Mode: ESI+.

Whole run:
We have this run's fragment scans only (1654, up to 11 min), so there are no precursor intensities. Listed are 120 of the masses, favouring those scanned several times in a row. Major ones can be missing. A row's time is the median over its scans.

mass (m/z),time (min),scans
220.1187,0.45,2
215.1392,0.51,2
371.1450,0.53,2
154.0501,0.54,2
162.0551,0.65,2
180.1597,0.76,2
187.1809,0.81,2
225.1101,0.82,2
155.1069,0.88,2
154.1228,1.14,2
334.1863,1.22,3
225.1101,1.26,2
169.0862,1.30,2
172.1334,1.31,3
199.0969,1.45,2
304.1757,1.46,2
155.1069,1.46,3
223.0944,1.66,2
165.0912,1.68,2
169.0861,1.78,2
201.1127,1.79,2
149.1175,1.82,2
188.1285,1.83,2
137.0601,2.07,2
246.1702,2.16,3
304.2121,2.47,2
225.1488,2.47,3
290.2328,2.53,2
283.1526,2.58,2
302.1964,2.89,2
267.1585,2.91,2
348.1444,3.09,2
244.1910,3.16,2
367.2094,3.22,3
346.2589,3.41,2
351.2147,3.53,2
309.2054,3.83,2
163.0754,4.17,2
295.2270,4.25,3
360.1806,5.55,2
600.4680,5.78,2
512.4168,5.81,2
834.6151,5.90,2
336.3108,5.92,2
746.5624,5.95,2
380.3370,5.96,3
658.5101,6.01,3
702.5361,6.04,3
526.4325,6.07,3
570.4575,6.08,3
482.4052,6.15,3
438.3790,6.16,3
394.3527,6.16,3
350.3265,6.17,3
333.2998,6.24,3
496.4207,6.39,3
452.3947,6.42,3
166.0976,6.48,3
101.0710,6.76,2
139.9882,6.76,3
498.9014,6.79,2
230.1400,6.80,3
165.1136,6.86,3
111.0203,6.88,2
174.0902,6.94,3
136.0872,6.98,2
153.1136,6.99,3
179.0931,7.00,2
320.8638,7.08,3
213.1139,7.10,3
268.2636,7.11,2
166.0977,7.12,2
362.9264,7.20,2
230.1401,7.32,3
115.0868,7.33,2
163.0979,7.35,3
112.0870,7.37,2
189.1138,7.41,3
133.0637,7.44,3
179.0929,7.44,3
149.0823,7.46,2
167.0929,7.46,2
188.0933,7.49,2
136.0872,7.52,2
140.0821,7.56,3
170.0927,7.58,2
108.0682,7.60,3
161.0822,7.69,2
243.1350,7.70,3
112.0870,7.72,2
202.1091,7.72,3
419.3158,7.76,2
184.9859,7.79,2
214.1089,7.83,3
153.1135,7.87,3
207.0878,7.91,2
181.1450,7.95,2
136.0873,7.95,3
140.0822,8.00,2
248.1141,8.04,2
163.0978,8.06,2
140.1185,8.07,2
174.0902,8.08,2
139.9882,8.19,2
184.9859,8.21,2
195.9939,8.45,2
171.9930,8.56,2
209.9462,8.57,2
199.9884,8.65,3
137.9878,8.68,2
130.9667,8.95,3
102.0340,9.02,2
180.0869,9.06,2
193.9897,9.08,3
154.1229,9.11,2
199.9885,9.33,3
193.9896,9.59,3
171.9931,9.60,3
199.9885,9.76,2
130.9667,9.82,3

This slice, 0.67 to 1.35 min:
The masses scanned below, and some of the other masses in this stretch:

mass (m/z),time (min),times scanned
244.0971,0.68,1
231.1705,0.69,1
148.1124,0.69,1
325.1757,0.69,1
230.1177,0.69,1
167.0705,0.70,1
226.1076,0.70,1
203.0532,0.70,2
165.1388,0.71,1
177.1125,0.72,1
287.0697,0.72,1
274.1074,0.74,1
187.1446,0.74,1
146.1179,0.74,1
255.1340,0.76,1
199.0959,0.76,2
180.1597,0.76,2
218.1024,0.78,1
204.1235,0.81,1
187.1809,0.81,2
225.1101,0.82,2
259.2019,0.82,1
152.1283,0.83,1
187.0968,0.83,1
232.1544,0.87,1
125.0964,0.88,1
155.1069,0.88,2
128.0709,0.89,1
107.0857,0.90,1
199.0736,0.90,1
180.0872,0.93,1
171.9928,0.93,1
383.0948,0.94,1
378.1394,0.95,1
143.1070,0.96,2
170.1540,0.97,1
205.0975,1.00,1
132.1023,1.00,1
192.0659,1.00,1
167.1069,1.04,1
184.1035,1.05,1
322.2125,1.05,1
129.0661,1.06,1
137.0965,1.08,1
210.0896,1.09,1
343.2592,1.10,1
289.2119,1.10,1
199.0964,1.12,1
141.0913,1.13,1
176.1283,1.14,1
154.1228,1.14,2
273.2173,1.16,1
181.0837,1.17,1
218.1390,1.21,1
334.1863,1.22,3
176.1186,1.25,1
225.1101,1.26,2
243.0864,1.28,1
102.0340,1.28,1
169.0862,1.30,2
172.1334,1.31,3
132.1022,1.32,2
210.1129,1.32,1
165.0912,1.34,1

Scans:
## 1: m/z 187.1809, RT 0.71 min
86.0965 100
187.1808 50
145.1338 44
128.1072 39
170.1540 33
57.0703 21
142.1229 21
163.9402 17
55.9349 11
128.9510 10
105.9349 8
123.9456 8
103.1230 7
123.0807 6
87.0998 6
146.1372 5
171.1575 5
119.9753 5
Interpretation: C10H23N2O+; most likely C10H22N2O as [M+H]+. No structure assigned. Estimated probability 0.96.
Annotated peaks:
- 187.1808: C10H23N2O+ precursor
- 170.1540: C10H20NO+
- 145.1338: C7H17N2O+
- 142.1229: C8H16NO+
- 128.1072: C7H14NO+
- 103.1230: C5H15N2+
- 86.0965: C5H12N+
- 57.0703: C4H9+

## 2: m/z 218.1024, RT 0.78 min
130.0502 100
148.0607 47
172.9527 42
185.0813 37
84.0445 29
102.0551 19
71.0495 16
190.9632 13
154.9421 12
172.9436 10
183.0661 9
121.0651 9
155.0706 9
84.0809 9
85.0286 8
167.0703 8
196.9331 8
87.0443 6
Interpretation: C9H16NO5+; most likely C9H15NO5 as [M+H]+. No structure assigned. Estimated probability 0.97. Likely class: Carboxylic acids and derivatives.
Ranked candidates for C9H15NO5 [M+H]+:
- 0.26 2-(butanoylamino)pentanedioic acid, CCCC(=O)NC(CCC(=O)O)C(=O)O
- 0.74 other
Annotated peaks:
- 183.0661: C9H11O4+
- 155.0706: C8H11O3+
- 148.0607: C5H10NO4+
- 130.0502: C5H8NO3+
- 121.0651: C8H9O+
- 102.0551: C4H8NO2+
- 87.0443: C4H7O2+
- 85.0286: C4H5O2+
- 84.0809: C5H10N+
- 84.0445: C4H6NO+
- 71.0495: C4H7O+

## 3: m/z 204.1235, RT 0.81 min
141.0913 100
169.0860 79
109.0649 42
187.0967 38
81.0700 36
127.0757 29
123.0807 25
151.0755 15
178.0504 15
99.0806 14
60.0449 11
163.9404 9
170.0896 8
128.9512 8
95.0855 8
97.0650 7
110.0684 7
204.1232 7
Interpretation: The ion is C9H18NO4+. Estimated probability 1.00.
Annotated peaks:
- 204.1232: C9H18NO4+ precursor
- 187.0967: C9H15O4+
- 169.0860: C9H13O3+
- 151.0755: C9H11O2+
- 141.0913: C8H13O2+
- 127.0757: C7H11O2+
- 123.0807: C8H11O+
- 109.0649: C7H9O+
- 99.0806: C6H11O+
- 97.0650: C6H9O+
- 95.0855: C7H11+
- 81.0700: C6H9+

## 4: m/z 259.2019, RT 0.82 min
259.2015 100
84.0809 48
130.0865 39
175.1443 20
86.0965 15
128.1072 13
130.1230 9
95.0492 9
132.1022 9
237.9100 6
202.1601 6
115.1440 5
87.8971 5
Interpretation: C13H27N2O3+; most likely C13H26N2O3 as [M+H]+. No structure assigned. Estimated probability 0.82. Likely class: Carboxylic acids and derivatives.
Ranked candidates for C13H26N2O3 [M+H]+:
- 0.28 6-(dimethylamino)-2-(pentanoylamino)hexanoic acid, CCCCC(=O)NC(CCCCN(C)C)C(=O)O
- 0.72 other
Annotated peaks:
- 259.2015: C13H27N2O3+ precursor
- 175.1443: C8H19N2O2+
- 132.1022: C6H14NO2+
- 130.1230: C7H16NO+
- 130.0865: C6H12NO2+
- 128.1072: C7H14NO+
- 95.0492: C6H7O+
- 86.0965: C5H12N+
- 84.0809: C5H10N+

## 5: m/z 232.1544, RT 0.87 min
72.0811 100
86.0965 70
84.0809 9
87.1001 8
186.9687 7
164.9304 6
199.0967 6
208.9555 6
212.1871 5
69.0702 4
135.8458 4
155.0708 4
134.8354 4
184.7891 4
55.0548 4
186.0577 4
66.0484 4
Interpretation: The ion is C11H22NO4+. Estimated probability 1.00. Likely class: Carboxylic acids and derivatives.
Annotated peaks:
- 155.0708: C8H11O3+
- 86.0965: C5H12N+
- 84.0809: C5H10N+
- 72.0811: C4H10N+
- 69.0702: C5H9+

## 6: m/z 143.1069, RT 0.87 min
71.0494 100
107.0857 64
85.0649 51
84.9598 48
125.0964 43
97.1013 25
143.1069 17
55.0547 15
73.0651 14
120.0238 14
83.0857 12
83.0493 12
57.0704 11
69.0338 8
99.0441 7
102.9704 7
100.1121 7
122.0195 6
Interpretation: C8H15O2+; most likely C8H14O2 as [M+H]+. No structure assigned. Estimated probability 0.88.
Annotated peaks:
- 143.1069: C8H15O2+ precursor
- 125.0964: C8H13O+
- 107.0857: C8H11+
- 99.0441: C5H7O2+
- 97.1013: C7H13+
- 85.0649: C5H9O+
- 83.0857: C6H11+
- 83.0493: C5H7O+
- 73.0651: C4H9O+
- 71.0494: C4H7O+
- 69.0338: C4H5O+
- 57.0704: C4H9+
- 55.0547: C4H7+

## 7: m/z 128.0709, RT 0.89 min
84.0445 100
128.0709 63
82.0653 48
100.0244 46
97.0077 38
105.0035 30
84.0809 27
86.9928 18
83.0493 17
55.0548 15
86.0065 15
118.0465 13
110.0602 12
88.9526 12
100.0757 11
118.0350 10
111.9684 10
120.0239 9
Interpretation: The ion is C6H10NO2+. Estimated probability 0.99.
Annotated peaks:
- 128.0709: C6H10NO2+ precursor
- 110.0602: C6H8NO+
- 100.0757: C5H10NO+
- 84.0809: C5H10N+
- 84.0445: C4H6NO+
- 83.0493: C5H7O+
- 82.0653: C5H8N+
- 55.0548: C4H7+

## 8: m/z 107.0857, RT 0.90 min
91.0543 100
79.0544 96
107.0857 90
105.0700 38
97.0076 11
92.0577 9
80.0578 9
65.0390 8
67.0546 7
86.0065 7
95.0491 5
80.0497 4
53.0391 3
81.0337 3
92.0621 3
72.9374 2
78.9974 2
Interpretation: The ion is C8H11+. Estimated probability 1.00.
Annotated peaks:
- 107.0857: C8H11+ precursor
- 91.0543: C7H7+
- 79.0544: C6H7+
- 67.0546: C5H7+
- 65.0390: C5H5+

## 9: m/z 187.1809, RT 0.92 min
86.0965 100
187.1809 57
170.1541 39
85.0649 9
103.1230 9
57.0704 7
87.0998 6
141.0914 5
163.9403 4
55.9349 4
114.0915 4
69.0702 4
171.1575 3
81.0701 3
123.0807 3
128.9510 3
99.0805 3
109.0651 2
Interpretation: C10H23N2O+; most likely C10H22N2O as [M+H]+. No structure assigned. Estimated probability 0.97.
Ranked candidates for C10H22N2O [M+H]+:
- 0.06 C5:0 Cadaverine, CCCCC(=O)NCCCCCN (in silico)
- 0.05 N-(5-aminopentyl)-3-methylbutanamide, CC(C)CC(=O)NCCCCCN (in silico)
- 0.89 other
Annotated peaks:
- 187.1809: C10H23N2O+ precursor
- 170.1541: C10H20NO+
- 114.0915: C6H12NO+
- 103.1230: C5H15N2+
- 86.0965: C5H12N+
- 85.0649: C5H9O+
- 57.0704: C4H9+

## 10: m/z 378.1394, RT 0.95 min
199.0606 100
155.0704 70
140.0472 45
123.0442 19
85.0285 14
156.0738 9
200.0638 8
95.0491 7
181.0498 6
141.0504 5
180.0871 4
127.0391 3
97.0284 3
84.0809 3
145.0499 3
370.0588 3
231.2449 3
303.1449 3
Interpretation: [M+NH4]+ of C15H20O10: Glucosyringic acid, COc1cc(C(=O)O)cc(OC)c1OC1OC(CO)C(O)C(O)C1O, or an isomer much like it. Estimated probability 0.94. Likely class: Tannins.
Ranked candidates for C15H20O10 [M+NH4]+:
- 0.40 Glucosyringic acid, COc1cc(C(=O)O)cc(OC)c1OC1OC(CO)C(O)C(O)C1O
- 0.12 Benzoic acid + 1O, 2MeO, O-Hex, COc1cc(C(=O)OC2OC(CO)C(O)C(O)C2O)cc(OC)c1O
- 0.48 other
Annotated peaks:
- 199.0606: C9H11O5+
- 181.0498: C9H9O4+
- 155.0704: C8H11O3+
- 140.0472: C7H8O3+•
- 123.0442: C7H7O2+
- 95.0491: C6H7O+
- 85.0285: C4H5O2+

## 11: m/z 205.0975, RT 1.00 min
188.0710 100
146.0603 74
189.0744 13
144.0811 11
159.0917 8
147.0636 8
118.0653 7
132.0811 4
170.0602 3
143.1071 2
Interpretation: Tryptophan, C11H12N2O2, [M+H]+, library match (level 2). SMILES C(c1c[nH]c2ccccc12)C(N)C(=O)O Could also be O=C(O)CNCc1c[nH]c2ccccc12. Class: Organoheterocyclic compounds > Indoles and derivatives.
Annotated peaks:
- 188.0710: C11H10NO2+
- 170.0602: C11H8NO+
- 159.0917: C10H11N2+
- 146.0603: C9H8NO+
- 144.0811: C10H10N+
- 132.0811: C9H10N+
- 118.0653: C8H8N+

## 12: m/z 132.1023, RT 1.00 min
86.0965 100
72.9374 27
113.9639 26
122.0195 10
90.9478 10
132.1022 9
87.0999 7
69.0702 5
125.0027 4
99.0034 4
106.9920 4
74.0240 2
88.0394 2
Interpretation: C6H14NO2+; most likely C6H13NO2 as [M+H]+. No structure assigned. Estimated probability 0.99. Likely class: Carboxylic acids and derivatives.
Ranked candidates for C6H13NO2 [M+H]+:
- 0.23 Leucine, CC(C)CC(N)C(=O)O
- 0.12 Isoleucine, CCC(C)C(N)C(=O)O
- 0.05 Norleucine, CCCCC(N)C(=O)O
- 0.60 other
Annotated peaks:
- 132.1022: C6H14NO2+ precursor
- 86.0965: C5H12N+
- 69.0702: C5H9+

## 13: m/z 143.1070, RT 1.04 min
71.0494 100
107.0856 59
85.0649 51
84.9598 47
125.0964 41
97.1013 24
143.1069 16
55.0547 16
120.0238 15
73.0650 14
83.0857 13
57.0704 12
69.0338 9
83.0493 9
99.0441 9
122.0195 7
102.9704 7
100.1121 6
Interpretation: C8H15O2+; most likely C8H14O2 as [M+H]+. No structure assigned. Estimated probability 0.88.
Annotated peaks:
- 143.1069: C8H15O2+ precursor
- 125.0964: C8H13O+
- 107.0856: C8H11+
- 99.0441: C5H7O2+
- 97.1013: C7H13+
- 85.0649: C5H9O+
- 83.0857: C6H11+
- 83.0493: C5H7O+
- 73.0650: C4H9O+
- 71.0494: C4H7O+
- 69.0338: C4H5O+
- 57.0704: C4H9+
- 55.0547: C4H7+

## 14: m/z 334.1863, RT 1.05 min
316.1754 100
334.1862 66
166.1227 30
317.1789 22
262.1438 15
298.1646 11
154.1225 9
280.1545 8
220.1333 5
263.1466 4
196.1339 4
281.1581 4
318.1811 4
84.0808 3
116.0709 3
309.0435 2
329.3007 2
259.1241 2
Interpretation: C15H28NO7+; most likely C15H27NO7 as [M+H]+. No structure assigned. Estimated probability 0.90.
Annotated peaks:
- 334.1862: C15H28NO7+ precursor
- 316.1754: C15H26NO6+
- 298.1646: C15H24NO5+
- 280.1545: C15H22NO4+
- 262.1438: C15H20NO3+
- 220.1333: C13H18NO2+
- 196.1339: C11H18NO2+
- 166.1227: C10H16NO+
- 154.1225: C9H16NO+

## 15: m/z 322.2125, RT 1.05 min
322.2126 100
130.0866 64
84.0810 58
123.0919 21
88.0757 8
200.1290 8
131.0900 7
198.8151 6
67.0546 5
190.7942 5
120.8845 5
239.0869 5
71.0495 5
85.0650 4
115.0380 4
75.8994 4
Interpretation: Tentative composition C17H28N3O3+. Estimated probability 0.69.
Annotated peaks:
- 322.2126: C17H28N3O3+ precursor
- 200.1290: C10H18NO3+
- 130.0866: C6H12NO2+
- 123.0919: C7H11N2+
- 88.0757: C4H10NO+
- 85.0650: C5H9O+
- 84.0810: C5H10N+
- 71.0495: C4H7O+
- 67.0546: C5H7+

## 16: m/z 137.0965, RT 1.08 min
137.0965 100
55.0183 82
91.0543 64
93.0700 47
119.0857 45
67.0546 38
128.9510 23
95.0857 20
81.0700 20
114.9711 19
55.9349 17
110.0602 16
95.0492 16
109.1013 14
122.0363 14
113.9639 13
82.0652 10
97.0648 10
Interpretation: The ion is C9H13O+. May be an in-source fragment. Estimated probability 0.99.
Annotated peaks:
- 137.0965: C9H13O+ precursor
- 119.0857: C9H11+
- 109.1013: C8H13+
- 97.0648: C6H9O+
- 95.0857: C7H11+
- 95.0492: C6H7O+
- 93.0700: C7H9+
- 91.0543: C7H7+
- 81.0700: C6H9+
- 67.0546: C5H7+
- 55.0183: C3H3O+

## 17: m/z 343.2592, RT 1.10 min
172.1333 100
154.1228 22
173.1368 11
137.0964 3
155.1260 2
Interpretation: The ion is C18H35N2O4+. Estimated probability 1.00. Likely class: Carboxylic acids and derivatives.
Annotated peaks:
- 172.1333: C9H18NO2+
- 154.1228: C9H16NO+

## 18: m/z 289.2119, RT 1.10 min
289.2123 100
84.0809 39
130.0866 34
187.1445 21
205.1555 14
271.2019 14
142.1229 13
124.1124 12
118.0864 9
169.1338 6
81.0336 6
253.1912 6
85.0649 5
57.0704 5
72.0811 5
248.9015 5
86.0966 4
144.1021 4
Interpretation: Level 3: related to the [M+H]+ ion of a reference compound, CC(=O)NC(CCCCNC(C)CO)C(=O)O, with +C3H6 (+42.0470 Da). 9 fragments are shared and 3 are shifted. So [M+H]+ of C14H28N2O4. Treat the relationship as a lead only.
Annotated peaks:
- 289.2123: C14H29N2O4+ precursor
- 271.2019: C14H27N2O3+
- 253.1912: C14H25N2O2+
- 205.1555: C9H21N2O3+
- 187.1445: C9H19N2O2+
- 169.1338: C9H17N2O+
- 142.1229: C8H16NO+
- 130.0866: C6H12NO2+
- 124.1124: C8H14N+
- 86.0966: C5H12N+
- 84.0809: C5H10N+

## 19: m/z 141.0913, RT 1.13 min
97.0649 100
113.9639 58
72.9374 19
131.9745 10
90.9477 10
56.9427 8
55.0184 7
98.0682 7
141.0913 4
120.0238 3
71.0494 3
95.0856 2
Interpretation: The ion is C8H13O2+. Estimated probability 1.00.
Ranked candidates for C8H12O2 [M+H]+:
- 0.23 ethenyl hex-2-enoate, C=COC(=O)C=CCCC
- 0.07 6-ethenoxyhex-1-en-3-one, C=COCCCC(=O)C=C
- 0.05 CCCC=CC(=O)CC=O (in silico)
- 0.04 5-oxooct-6-enal, CC=CC(=O)CCCC=O
- 0.04 ethenyl 4-methylpent-2-enoate, C=COC(=O)C=CC(C)C
- 0.57 other
Annotated peaks:
- 141.0913: C8H13O2+ precursor
- 97.0649: C6H9O+
- 55.0184: C3H3O+

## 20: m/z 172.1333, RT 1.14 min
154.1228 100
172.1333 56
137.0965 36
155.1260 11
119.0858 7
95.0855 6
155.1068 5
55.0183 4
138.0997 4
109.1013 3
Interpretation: [M+H]+, C9H17NO2, NCC1(CC(=O)O)CCCCC1, gabapentin [level 2]. Compound class: Organic acids and derivatives / Carboxylic acids and derivatives.
Annotated peaks:
- 172.1333: C9H18NO2+ precursor
- 155.1068: C9H15O2+
- 154.1228: C9H16NO+
- 137.0965: C9H13O+
- 119.0858: C9H11+
- 109.1013: C8H13+
- 95.0855: C7H11+
- 55.0183: C3H3O+

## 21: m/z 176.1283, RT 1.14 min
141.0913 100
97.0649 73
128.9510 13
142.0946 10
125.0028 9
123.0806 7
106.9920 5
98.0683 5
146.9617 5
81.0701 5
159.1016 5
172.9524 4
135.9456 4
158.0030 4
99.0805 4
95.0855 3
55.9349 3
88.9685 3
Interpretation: C8H18NO3+; most likely C8H14O3 as [M+NH4]+. No structure assigned. Estimated probability 0.97.
Ranked candidates for C8H14O3 [M+NH4]+:
- 0.05 5-ethyl-5-[(1R)-1-hydroxyethyl]oxolan-2-one, CCC1(C(C)O)CCC(=O)O1
- 0.05 4-ethyl-5-oxohexanoic acid, CCC(CCC(=O)O)C(C)=O
- 0.04 6-(1-hydroxyethyl)-5-methyloxan-2-one, CC(O)C1OC(=O)CCC1C
- 0.86 other
Annotated peaks:
- 159.1016: C8H15O3+
- 141.0913: C8H13O2+
- 123.0806: C8H11O+
- 97.0649: C6H9O+
- 81.0701: C6H9+

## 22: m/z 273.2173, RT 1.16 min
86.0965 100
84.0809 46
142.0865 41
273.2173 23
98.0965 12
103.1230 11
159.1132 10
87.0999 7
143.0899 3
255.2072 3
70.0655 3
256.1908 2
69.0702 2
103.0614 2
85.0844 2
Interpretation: C14H29N2O3+; most likely C14H28N2O3 as [M+H]+. No structure assigned. Estimated probability 0.89.
Annotated peaks:
- 273.2173: C14H29N2O3+ precursor
- 159.1132: C7H15N2O2+
- 142.0865: C7H12NO2+
- 103.1230: C5H15N2+
- 98.0965: C6H12N+
- 86.0965: C5H12N+
- 84.0809: C5H10N+

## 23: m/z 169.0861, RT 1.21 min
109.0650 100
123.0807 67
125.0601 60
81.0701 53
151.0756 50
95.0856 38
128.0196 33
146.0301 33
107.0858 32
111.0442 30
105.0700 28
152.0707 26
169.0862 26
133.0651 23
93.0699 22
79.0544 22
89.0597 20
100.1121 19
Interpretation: Level 4: C9H12O3 | [M+H]+.
Annotated peaks:
- 169.0862: C9H13O3+ precursor
- 151.0756: C9H11O2+
- 133.0651: C9H9O+
- 125.0601: C7H9O2+
- 123.0807: C8H11O+
- 111.0442: C6H7O2+
- 109.0650: C7H9O+
- 107.0858: C8H11+
- 105.0700: C8H9+
- 95.0856: C7H11+
- 93.0699: C7H9+
- 89.0597: C4H9O2+
- 81.0701: C6H9+
- 79.0544: C6H7+

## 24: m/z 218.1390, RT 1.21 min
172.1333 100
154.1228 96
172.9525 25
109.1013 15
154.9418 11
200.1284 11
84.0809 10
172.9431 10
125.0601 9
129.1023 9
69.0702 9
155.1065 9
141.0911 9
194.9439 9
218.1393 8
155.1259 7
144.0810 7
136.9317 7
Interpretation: The ion is C10H20NO4+. Estimated probability 1.00. Likely class: Carboxylic acids and derivatives.
Annotated peaks:
- 218.1393: C10H20NO4+ precursor
- 200.1284: C10H18NO3+
- 172.1333: C9H18NO2+
- 155.1065: C9H15O2+
- 154.1228: C9H16NO+
- 141.0911: C8H13O2+
- 125.0601: C7H9O2+
- 109.1013: C8H13+
- 84.0809: C5H10N+
- 69.0702: C5H9+

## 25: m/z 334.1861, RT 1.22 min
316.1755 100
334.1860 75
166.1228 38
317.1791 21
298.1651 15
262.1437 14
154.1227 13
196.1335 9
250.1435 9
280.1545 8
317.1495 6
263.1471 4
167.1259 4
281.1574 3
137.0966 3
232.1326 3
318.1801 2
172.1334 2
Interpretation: C15H28NO7+; most likely C15H27NO7 as [M+H]+. No structure assigned. Estimated probability 0.92.
Annotated peaks:
- 334.1860: C15H28NO7+ precursor
- 316.1755: C15H26NO6+
- 298.1651: C15H24NO5+
- 280.1545: C15H22NO4+
- 262.1437: C15H20NO3+
- 250.1435: C14H20NO3+
- 196.1335: C11H18NO2+
- 166.1228: C10H16NO+
- 154.1227: C9H16NO+

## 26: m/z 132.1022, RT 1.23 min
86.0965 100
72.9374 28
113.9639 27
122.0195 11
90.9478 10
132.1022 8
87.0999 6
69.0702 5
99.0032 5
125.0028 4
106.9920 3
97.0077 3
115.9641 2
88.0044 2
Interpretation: C6H14NO2+; most likely C6H13NO2 as [M+H]+. No structure assigned. Estimated probability 0.99. Likely class: Carboxylic acids and derivatives.
Ranked candidates for C6H13NO2 [M+H]+:
- 0.23 Leucine, CC(C)CC(N)C(=O)O
- 0.12 Isoleucine, CCC(C)C(N)C(=O)O
- 0.05 Norleucine, CCCCC(N)C(=O)O
- 0.60 other
Annotated peaks:
- 132.1022: C6H14NO2+ precursor
- 86.0965: C5H12N+
- 69.0702: C5H9+

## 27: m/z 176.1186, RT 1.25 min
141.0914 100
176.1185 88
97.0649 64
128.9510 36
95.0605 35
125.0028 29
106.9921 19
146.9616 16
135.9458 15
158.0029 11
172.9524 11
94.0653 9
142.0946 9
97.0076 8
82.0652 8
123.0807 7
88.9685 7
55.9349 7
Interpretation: Tentative composition C10H14N3+. The call may need more than this one scan. Some main peaks are unassigned, so the spectrum may be mixed.

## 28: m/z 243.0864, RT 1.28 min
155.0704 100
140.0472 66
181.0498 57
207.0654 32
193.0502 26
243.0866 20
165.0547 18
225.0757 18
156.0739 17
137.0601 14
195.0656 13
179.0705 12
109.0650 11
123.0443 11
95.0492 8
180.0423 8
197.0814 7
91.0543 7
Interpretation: C11H15O6+; most likely C11H14O6 as [M+H]+. No structure assigned. Estimated probability 0.97. Likely class: Organooxygen compounds.
Ranked candidates for C11H14O6 [M+H]+:
- 0.48 2,3-dihydroxy-1-(4-hydroxy-3,5-dimethoxyphenyl)propan-1-one, COc1cc(C(=O)C(O)CO)cc(OC)c1O
- 0.04 methyl 2-hydroxy-2-(4-hydroxy-3,5-dimethoxyphenyl)acetate, COC(=O)C(O)c1cc(OC)c(O)c(OC)c1
- 0.48 other
Annotated peaks:
- 243.0866: C11H15O6+ precursor
- 225.0757: C11H13O5+
- 207.0654: C11H11O4+
- 197.0814: C10H13O4+
- 195.0656: C10H11O4+
- 193.0502: C10H9O4+
- 181.0498: C9H9O4+
- 179.0705: C10H11O3+
- 165.0547: C9H9O3+
- 155.0704: C8H11O3+
- 140.0472: C7H8O3+•
- 137.0601: C8H9O2+
- 123.0443: C7H7O2+
- 109.0650: C7H9O+
- 95.0492: C6H7O+
- 91.0543: C7H7+

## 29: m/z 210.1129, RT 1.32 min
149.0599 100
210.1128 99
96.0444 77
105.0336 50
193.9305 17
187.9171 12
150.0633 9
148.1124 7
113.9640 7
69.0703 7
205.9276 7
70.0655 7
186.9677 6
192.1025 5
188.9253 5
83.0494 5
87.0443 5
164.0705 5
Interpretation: The ion is C11H16NO3+. Estimated probability 0.96.
Ranked candidates for C11H15NO3 [M+H]+:
- 0.22 N,N-bis(2-hydroxyethyl)benzamide, O=C(c1ccccc1)N(CCO)CCO
- 0.78 other
Annotated peaks:
- 210.1128: C11H16NO3+ precursor
- 192.1025: C11H14NO2+
- 164.0705: C9H10NO2+
- 149.0599: C9H9O2+
- 148.1124: C10H14N+
- 105.0336: C7H5O+
- 96.0444: C5H6NO+
- 87.0443: C4H7O2+
- 83.0494: C5H7O+
- 70.0655: C4H8N+
- 69.0703: C5H9+

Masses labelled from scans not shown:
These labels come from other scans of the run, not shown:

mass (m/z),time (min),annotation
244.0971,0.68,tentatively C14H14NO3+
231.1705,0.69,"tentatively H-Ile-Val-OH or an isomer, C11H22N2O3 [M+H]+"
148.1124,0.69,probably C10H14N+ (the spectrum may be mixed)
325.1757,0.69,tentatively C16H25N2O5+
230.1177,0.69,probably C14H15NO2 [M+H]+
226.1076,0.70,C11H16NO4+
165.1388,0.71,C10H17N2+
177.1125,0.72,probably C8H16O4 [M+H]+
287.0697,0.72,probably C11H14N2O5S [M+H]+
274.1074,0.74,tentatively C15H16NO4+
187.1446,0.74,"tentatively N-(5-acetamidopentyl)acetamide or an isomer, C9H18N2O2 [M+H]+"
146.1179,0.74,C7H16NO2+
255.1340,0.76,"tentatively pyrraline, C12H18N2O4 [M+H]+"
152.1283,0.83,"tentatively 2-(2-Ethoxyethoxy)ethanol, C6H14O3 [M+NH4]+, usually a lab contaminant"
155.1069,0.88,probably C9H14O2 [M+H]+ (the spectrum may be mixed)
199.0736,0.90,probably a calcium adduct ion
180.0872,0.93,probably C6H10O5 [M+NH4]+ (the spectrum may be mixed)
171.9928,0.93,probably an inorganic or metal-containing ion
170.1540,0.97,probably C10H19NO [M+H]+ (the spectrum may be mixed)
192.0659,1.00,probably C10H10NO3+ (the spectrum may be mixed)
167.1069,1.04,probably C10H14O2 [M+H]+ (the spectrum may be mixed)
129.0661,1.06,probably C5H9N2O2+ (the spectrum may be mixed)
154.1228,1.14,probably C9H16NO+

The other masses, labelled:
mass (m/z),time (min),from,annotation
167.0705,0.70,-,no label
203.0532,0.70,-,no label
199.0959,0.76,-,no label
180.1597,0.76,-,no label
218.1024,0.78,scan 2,probably C9H15NO5 [M+H]+
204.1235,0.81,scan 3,C9H18NO4+
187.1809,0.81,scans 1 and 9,probably C10H22N2O [M+H]+
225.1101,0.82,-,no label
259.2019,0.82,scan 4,probably C13H26N2O3 [M+H]+
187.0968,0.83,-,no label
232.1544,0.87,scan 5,C11H22NO4+
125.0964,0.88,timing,probably [M+H-H2O]+ of the molecule that gives 143.1070 (C8H14O2)
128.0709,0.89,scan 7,C6H10NO2+
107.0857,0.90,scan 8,C8H11+
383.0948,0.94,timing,probably [M+Na]+ of the molecule that gives 378.1394 (Glucosyringic acid or an isomer)
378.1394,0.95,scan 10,"Glucosyringic acid or an isomer, C15H20O10 [M+NH4]+"
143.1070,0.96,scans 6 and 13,probably C8H14O2 [M+H]+
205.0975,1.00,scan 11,"putatively Tryptophan or an isomer, C11H12N2O2 [M+H]+"
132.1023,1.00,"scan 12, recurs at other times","probably C6H13NO2 [M+H]+ (perhaps background, or a peak's tail)"
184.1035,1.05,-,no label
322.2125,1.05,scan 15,tentatively C17H28N3O3+
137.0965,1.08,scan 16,C9H13O+
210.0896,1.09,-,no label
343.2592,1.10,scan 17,C18H35N2O4+
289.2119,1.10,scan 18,probably C14H28N2O4 [M+H]+
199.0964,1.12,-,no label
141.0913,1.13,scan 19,C8H13O2+
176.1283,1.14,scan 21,probably C8H14O3 [M+NH4]+
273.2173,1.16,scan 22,probably C14H28N2O3 [M+H]+
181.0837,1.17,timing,probably [M+Na]+ of the molecule that gives 176.1283 (C8H14O3)
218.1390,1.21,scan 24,C10H20NO4+
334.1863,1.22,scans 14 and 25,probably C15H27NO7 [M+H]+
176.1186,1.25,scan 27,tentatively C10H14N3+ (the spectrum may be mixed)
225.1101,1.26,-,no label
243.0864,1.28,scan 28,probably C11H14O6 [M+H]+
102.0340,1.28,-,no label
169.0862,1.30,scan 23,probably C9H12O3 [M+H]+
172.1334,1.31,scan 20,"putatively gabapentin, C9H17NO2 [M+H]+"
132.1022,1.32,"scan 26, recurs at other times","probably C6H13NO2 [M+H]+ (perhaps background, or a peak's tail)"
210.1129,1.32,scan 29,C11H16NO3+
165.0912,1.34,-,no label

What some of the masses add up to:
- At 0.95 min, 2 masses probably come from one molecule, Glucosyringic acid or an isomer (C15H20O10): 378.1394 [M+NH4]+ and 383.0948 [M+Na]+.
- At 0.96 min, 2 masses probably come from one molecule, C8H14O2: 143.1070 [M+H]+ and 125.0964 [M+H-H2O]+.
- At 1.14 min, 2 masses probably come from one molecule, C8H14O3: 176.1283 [M+NH4]+ and 181.0837 [M+Na]+.